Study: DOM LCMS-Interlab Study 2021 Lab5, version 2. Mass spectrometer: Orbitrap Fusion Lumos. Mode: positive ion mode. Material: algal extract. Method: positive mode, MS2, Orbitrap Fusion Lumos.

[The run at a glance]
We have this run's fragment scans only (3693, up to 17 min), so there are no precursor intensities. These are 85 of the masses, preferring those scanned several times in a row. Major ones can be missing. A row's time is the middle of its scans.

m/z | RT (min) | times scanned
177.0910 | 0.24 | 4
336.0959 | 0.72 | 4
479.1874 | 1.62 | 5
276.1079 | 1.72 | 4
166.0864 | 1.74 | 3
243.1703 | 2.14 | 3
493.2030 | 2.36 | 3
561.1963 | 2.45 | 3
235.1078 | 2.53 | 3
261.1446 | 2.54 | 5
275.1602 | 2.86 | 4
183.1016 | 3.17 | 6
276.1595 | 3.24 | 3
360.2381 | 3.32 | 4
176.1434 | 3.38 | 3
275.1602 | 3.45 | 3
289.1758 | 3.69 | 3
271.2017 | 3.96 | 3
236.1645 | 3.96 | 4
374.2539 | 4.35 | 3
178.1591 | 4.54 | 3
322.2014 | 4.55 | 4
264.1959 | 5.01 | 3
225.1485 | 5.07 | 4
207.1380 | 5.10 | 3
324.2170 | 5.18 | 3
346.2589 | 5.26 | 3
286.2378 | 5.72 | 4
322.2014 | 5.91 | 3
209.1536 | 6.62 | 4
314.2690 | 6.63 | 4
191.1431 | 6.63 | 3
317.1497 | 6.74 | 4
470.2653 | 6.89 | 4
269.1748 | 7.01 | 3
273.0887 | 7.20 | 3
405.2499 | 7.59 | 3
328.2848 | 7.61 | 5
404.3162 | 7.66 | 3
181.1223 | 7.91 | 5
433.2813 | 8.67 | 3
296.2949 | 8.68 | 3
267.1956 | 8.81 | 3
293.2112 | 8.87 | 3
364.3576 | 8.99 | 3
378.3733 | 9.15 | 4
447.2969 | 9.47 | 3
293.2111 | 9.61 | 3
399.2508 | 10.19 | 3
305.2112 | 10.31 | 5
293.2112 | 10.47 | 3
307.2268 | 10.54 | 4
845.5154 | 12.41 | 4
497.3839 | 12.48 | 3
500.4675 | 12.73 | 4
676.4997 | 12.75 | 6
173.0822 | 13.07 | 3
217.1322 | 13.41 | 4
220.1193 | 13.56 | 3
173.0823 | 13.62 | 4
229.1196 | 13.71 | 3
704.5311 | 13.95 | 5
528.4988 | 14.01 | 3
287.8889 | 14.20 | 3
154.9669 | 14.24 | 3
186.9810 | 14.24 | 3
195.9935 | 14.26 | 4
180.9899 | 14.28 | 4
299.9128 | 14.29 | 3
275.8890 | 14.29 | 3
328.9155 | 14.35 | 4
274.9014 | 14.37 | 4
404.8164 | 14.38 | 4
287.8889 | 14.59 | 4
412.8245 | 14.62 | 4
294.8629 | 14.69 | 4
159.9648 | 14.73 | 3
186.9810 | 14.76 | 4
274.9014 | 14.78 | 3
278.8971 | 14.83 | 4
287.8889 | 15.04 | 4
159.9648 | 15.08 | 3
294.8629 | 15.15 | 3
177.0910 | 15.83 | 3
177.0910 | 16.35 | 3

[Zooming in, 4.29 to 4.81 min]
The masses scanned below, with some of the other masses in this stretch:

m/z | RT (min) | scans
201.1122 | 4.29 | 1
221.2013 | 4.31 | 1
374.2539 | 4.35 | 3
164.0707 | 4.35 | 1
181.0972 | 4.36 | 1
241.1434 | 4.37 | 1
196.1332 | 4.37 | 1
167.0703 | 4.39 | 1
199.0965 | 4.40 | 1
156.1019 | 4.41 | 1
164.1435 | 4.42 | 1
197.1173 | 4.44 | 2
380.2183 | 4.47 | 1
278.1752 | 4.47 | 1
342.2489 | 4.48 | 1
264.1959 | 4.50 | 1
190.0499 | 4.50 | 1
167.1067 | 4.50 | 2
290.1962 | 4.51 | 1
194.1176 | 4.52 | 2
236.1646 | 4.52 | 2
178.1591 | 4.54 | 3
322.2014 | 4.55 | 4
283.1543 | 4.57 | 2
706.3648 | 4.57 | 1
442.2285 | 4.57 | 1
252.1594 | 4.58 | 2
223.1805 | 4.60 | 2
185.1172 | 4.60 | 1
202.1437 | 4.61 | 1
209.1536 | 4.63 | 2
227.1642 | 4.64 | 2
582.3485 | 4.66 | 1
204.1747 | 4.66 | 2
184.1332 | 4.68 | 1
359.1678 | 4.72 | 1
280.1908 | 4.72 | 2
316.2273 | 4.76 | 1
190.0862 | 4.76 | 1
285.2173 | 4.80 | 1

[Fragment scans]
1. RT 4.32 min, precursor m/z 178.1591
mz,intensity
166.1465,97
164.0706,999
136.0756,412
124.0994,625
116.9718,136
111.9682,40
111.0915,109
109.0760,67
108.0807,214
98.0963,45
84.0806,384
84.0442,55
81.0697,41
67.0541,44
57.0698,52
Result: Small ions: 108.0807 C7H10N+, 84.0806 C5H10N+, 57.0698 C4H9+. Often a marker: 84.0806 (lysine or pipecolate immonium); isomers are possible. No confident formula. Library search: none.

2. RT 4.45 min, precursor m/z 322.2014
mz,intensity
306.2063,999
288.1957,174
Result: Ion formula C18H28NO4+; adduct and structure open.

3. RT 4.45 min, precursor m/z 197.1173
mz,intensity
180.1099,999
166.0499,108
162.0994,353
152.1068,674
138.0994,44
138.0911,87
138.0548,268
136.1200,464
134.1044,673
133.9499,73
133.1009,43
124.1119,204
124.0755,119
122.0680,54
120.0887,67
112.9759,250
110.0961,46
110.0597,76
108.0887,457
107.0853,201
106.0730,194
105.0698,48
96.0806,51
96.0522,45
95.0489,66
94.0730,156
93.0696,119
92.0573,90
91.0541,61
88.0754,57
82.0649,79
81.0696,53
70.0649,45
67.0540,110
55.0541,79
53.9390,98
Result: Ion formula C11H17O3+; adduct and structure open. A better scan would help confirm this. Some main peaks are unassigned, so the spectrum may be mixed.

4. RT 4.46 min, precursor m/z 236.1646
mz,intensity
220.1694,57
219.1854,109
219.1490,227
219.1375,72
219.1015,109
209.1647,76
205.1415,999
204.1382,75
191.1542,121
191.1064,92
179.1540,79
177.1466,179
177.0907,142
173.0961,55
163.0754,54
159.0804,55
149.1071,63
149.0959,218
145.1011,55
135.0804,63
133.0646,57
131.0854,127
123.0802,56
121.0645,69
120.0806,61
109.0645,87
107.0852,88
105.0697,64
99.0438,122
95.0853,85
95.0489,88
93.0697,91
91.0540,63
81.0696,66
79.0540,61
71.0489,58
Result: Tentative composition C14H22NO2+. Some main peaks are unassigned, so the spectrum may be mixed.

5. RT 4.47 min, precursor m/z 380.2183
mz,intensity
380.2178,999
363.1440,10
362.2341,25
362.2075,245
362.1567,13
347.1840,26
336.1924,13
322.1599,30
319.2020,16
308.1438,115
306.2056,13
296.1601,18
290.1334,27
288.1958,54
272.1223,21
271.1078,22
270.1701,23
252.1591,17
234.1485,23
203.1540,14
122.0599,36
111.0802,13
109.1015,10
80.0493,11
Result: Tentative composition C19H30N3O5+.
Peaks:
- 380.2178: precursor
- 362.2075: C19H28N3O4+
- 347.1840: C18H25N3O4+•
- 306.2056: C18H28NO3+
- 296.1601: C14H22N3O4+
- 288.1958: C18H26NO2+
- 270.1701: C14H24NO4+
- 252.1591: C14H22NO3+
- 234.1485: C14H20NO2+
- 203.1540: C13H19N2+
- 122.0599: C7H8NO+
- 111.0802: C7H11O+
- 109.1015: C8H13+
- 80.0493: C5H6N+

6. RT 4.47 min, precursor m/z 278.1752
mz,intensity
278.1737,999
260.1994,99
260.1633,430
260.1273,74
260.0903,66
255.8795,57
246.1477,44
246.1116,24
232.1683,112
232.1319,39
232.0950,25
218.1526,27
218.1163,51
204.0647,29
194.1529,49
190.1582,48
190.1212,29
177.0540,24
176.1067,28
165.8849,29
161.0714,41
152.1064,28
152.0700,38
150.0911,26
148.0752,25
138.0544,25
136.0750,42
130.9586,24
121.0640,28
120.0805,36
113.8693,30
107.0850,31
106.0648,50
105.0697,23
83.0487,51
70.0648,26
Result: Likely formula C16H23NO3 ([M+H]+, ion C16H24NO3+).
Peaks:
- 278.1737: precursor
- 260.1633: C16H22NO2+
- 246.1477: C15H20NO2+
- 232.1683: C15H22NO+
- 232.1319: C14H18NO2+
- 218.1526: C14H20NO+
- 218.1163: C13H16NO2+
- 194.1529: C12H20NO+
- 190.1582: C13H20N+
- 190.1212: C12H16NO+
- 177.0540: C10H9O3+
- 176.1067: C11H14NO+
- 152.1064: C9H14NO+
- 152.0700: C8H10NO2+
- 150.0911: C9H12NO+
- 148.0752: C9H10NO+
- 138.0544: C7H8NO2+
- 136.0750: C8H10NO+
- 121.0640: C8H9O+
- 120.0805: C8H10N+
- 107.0850: C8H11+
- 106.0648: C7H8N+
- 105.0697: C8H9+
- 83.0487: C5H7O+
- 70.0648: C4H8N+

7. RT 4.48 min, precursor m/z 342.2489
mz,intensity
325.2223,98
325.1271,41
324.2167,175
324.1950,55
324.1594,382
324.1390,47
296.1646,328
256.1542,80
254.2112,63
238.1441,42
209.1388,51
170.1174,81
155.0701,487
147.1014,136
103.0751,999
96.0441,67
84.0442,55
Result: Small ions: 103.0751 C5H11O2+, 96.0441 C5H6NO+, 84.0442 C4H6NO+. No confident formula. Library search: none.

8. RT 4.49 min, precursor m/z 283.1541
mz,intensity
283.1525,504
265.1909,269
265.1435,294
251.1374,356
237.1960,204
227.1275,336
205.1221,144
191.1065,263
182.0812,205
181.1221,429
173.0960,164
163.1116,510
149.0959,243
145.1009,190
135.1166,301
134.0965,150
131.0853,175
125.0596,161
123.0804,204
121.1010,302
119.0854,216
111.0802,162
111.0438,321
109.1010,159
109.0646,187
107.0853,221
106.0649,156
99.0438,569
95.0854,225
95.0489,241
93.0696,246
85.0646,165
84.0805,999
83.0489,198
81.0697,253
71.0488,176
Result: Losses from the precursor: H2O to 265.1435, C6H10O5 to 121.1010. Small ions: 163.1116 C11H15O+, 149.0959 C10H13O+, 145.1009 C11H13+, 135.1166 C10H15+, 134.0965 C9H12N+, 131.0853 C10H11+, 125.0596 C7H9O2+, 123.0804 C8H11O+, 121.1010 C9H13+, 119.0854 C9H11+, 111.0802 C7H11O+, 111.0438 C6H7O2+, 109.1010 C8H13+, 109.0646 C7H9O+, 107.0853 C8H11+, 106.0649 C7H8N+, 99.0438 C5H7O2+, 95.0854 C7H11+, 95.0489 C6H7O+, 93.0696 C7H9+, 85.0646 C5H9O+, 84.0805 C5H10N+, 83.0489 C5H7O+, 81.0697 C6H9+, 71.0488 C4H7O+. Often a marker: 84.0805 (lysine or pipecolate immonium); isomers are possible. No confident formula. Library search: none.

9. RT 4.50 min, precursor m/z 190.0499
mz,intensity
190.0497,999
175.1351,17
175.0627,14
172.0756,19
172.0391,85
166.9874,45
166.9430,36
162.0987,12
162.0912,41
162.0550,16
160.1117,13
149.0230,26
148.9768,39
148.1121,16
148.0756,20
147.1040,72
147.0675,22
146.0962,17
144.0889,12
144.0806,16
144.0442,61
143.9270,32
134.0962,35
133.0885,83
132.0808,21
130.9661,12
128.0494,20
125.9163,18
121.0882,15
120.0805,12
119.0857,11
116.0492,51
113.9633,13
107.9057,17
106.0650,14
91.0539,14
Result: Likely formula C10H7NO3 ([M+H]+, ion C10H8NO3+).

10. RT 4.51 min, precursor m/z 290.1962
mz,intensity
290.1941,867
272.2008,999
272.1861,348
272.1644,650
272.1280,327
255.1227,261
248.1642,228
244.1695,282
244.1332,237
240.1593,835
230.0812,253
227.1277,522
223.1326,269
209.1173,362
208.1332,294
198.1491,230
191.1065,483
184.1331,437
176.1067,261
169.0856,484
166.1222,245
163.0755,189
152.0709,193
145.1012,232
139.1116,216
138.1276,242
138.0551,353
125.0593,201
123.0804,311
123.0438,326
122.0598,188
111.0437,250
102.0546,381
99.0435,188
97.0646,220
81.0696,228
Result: Likely formula C14H27NO5 ([M+H]+, ion C14H28NO5+). A better scan would help confirm this.
Peaks:
- 290.1941: precursor
- 240.1593: C13H22NO3+
- 227.1277: C12H19O4+
- 223.1326: C13H19O3+
- 209.1173: C12H17O3+
- 208.1332: C12H18NO2+
- 198.1491: C11H20NO2+
- 191.1065: C12H15O2+
- 184.1331: C10H18NO2+
- 176.1067: C11H14NO+
- 152.0709: C8H10NO2+
- 145.1012: C11H13+
- 139.1116: C9H15O+
- 138.1276: C9H16N+
- 138.0551: C7H8NO2+
- 125.0593: C7H9O2+
- 123.0804: C8H11O+
- 123.0438: C7H7O2+
- 122.0598: C7H8NO+
- 111.0437: C6H7O2+
- 102.0546: C4H8NO2+
- 99.0435: C5H7O2+
- 97.0646: C6H9O+
- 81.0696: C6H9+

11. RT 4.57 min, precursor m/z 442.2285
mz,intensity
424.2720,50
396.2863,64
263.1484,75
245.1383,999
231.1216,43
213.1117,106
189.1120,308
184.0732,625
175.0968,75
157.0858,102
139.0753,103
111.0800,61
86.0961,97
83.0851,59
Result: Small ions: 157.0858 C8H13O3+, 139.0753 C8H11O2+, 111.0800 C7H11O+, 86.0961 C5H12N+, 83.0851 C6H11+. No confident formula. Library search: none.

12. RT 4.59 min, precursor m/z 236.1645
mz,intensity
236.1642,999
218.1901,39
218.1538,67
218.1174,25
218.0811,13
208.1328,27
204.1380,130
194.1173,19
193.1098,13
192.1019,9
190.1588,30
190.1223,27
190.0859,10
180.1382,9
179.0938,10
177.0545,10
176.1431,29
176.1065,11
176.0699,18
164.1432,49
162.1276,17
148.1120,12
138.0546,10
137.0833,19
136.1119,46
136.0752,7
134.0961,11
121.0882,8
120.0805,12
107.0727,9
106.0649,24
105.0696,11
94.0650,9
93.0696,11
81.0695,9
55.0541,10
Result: Ion formula C14H22NO2+; adduct and structure open.
Peaks:
- 236.1642: precursor
- 218.1538: C14H20NO+
- 208.1328: C12H18NO2+
- 204.1380: C13H18NO+
- 194.1173: C11H16NO2+
- 193.1098: C11H15NO2+•
- 192.1019: C11H14NO2+
- 190.1588: C13H20N+
- 190.1223: C12H16NO+
- 180.1382: C11H18NO+
- 176.1431: C12H18N+
- 176.1065: C11H14NO+
- 164.1432: C11H18N+
- 162.1276: C11H16N+
- 148.1120: C10H14N+
- 138.0546: C7H8NO2+
- 137.0833: C8H11NO+•
- 136.1119: C9H14N+
- 136.0752: C8H10NO+
- 134.0961: C9H12N+
- 120.0805: C8H10N+
- 106.0649: C7H8N+
- 105.0696: C8H9+
- 94.0650: C6H8N+
- 93.0696: C7H9+
- 81.0695: C6H9+
- 55.0541: C4H7+

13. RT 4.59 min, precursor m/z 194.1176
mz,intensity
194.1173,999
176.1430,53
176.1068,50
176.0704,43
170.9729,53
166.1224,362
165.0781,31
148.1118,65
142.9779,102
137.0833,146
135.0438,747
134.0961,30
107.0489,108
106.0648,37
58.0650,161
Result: Ion formula C11H16NO2+; adduct and structure open.
Peaks:
- 194.1173: precursor
- 176.1068: C11H14NO+
- 166.1224: C10H16NO+
- 148.1118: C10H14N+
- 137.0833: C8H11NO+•
- 135.0438: C8H7O2+
- 134.0961: C9H12N+
- 107.0489: C7H7O+
- 106.0648: C7H8N+
- 58.0650: C3H8N+

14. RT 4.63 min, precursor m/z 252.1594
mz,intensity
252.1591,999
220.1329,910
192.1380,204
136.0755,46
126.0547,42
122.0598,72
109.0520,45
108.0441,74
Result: Likely formula C14H21NO3 ([M+H]+, ion C14H22NO3+).
Possible structures for C14H21NO3 [M+H]+ (probability):
- COC(=O)CCCCCCCc1ccc(O)cn1 (in silico): 10%
- not listed: 90%
Peaks:
- 252.1591: precursor
- 220.1329: C13H18NO2+
- 192.1380: C12H18NO+
- 136.0755: C8H10NO+
- 126.0547: C6H8NO2+
- 122.0598: C7H8NO+
- 108.0441: C6H6NO+

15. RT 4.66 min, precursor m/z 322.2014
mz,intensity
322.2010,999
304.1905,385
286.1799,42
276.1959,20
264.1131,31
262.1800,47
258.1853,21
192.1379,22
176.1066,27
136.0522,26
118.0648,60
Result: Ion formula C18H28NO4+; adduct and structure open.
Peaks:
- 322.2010: precursor
- 304.1905: C18H26NO3+
- 286.1799: C18H24NO2+
- 276.1959: C17H26NO2+
- 262.1800: C16H24NO2+
- 258.1853: C17H24NO+
- 192.1379: C12H18NO+
- 176.1066: C11H14NO+
- 118.0648: C8H8N+

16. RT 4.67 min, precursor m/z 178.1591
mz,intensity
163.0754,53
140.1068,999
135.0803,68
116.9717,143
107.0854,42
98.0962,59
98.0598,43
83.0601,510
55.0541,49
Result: Tentative composition C12H20N+. Some main peaks are unassigned, so the spectrum may be mixed.

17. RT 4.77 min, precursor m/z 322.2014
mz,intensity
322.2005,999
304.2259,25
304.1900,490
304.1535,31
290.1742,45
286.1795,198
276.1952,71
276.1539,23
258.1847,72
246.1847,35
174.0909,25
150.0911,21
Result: Likely formula C18H27NO4 ([M+H]+, ion C18H28NO4+).
Peaks:
- 322.2005: precursor
- 304.1900: C18H26NO3+
- 290.1742: C17H24NO3+
- 286.1795: C18H24NO2+
- 276.1952: C17H26NO2+
- 258.1847: C17H24NO+
- 246.1847: C16H24NO+
- 174.0909: C11H12NO+
- 150.0911: C9H12NO+

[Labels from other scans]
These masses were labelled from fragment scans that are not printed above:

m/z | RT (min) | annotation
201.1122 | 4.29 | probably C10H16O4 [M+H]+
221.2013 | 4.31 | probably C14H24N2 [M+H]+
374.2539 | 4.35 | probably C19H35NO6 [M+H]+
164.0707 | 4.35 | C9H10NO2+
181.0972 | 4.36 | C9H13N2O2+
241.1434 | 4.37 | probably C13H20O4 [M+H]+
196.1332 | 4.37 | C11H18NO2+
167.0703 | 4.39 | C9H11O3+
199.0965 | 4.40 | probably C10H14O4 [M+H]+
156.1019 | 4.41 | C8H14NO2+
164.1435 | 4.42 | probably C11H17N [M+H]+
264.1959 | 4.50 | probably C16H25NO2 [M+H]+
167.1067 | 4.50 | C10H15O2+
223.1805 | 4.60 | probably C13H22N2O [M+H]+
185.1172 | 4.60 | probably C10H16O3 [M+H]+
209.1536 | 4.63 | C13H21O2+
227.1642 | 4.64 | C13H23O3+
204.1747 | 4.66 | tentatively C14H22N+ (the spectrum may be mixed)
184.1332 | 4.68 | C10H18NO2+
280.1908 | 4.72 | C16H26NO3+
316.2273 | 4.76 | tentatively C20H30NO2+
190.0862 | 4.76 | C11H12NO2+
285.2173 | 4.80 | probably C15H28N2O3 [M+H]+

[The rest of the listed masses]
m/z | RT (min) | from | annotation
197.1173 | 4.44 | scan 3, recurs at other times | probably C11H17O3+ (the spectrum may be mixed) (perhaps background, or a peak's tail)
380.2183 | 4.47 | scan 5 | tentatively C19H30N3O5+
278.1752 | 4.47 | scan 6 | probably C16H23NO3 [M+H]+
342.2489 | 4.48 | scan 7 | no label
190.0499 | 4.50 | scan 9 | probably C10H7NO3 [M+H]+
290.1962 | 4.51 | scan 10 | probably C14H27NO5 [M+H]+
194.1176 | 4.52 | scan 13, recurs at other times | C11H16NO2+ (perhaps background, or a peak's tail)
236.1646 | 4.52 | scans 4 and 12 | tentatively C14H22NO2+ (the spectrum may be mixed)
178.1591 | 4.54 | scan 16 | tentatively C12H20N+ (the spectrum may be mixed)
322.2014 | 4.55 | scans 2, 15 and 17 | probably C18H27NO4 [M+H]+
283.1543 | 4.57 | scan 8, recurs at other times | no label (perhaps background, or a peak's tail)
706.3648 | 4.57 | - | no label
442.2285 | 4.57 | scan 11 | no label
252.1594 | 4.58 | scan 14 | probably C14H21NO3 [M+H]+
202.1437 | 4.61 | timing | probably [M+NH4]+ of the molecule that gives 185.1172 (C10H16O3)
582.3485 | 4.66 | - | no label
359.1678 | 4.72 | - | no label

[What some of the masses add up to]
- At 4.60 min, 2 masses probably come from one molecule, C10H16O3: 185.1172 [M+H]+ and 202.1437 [M+NH4]+.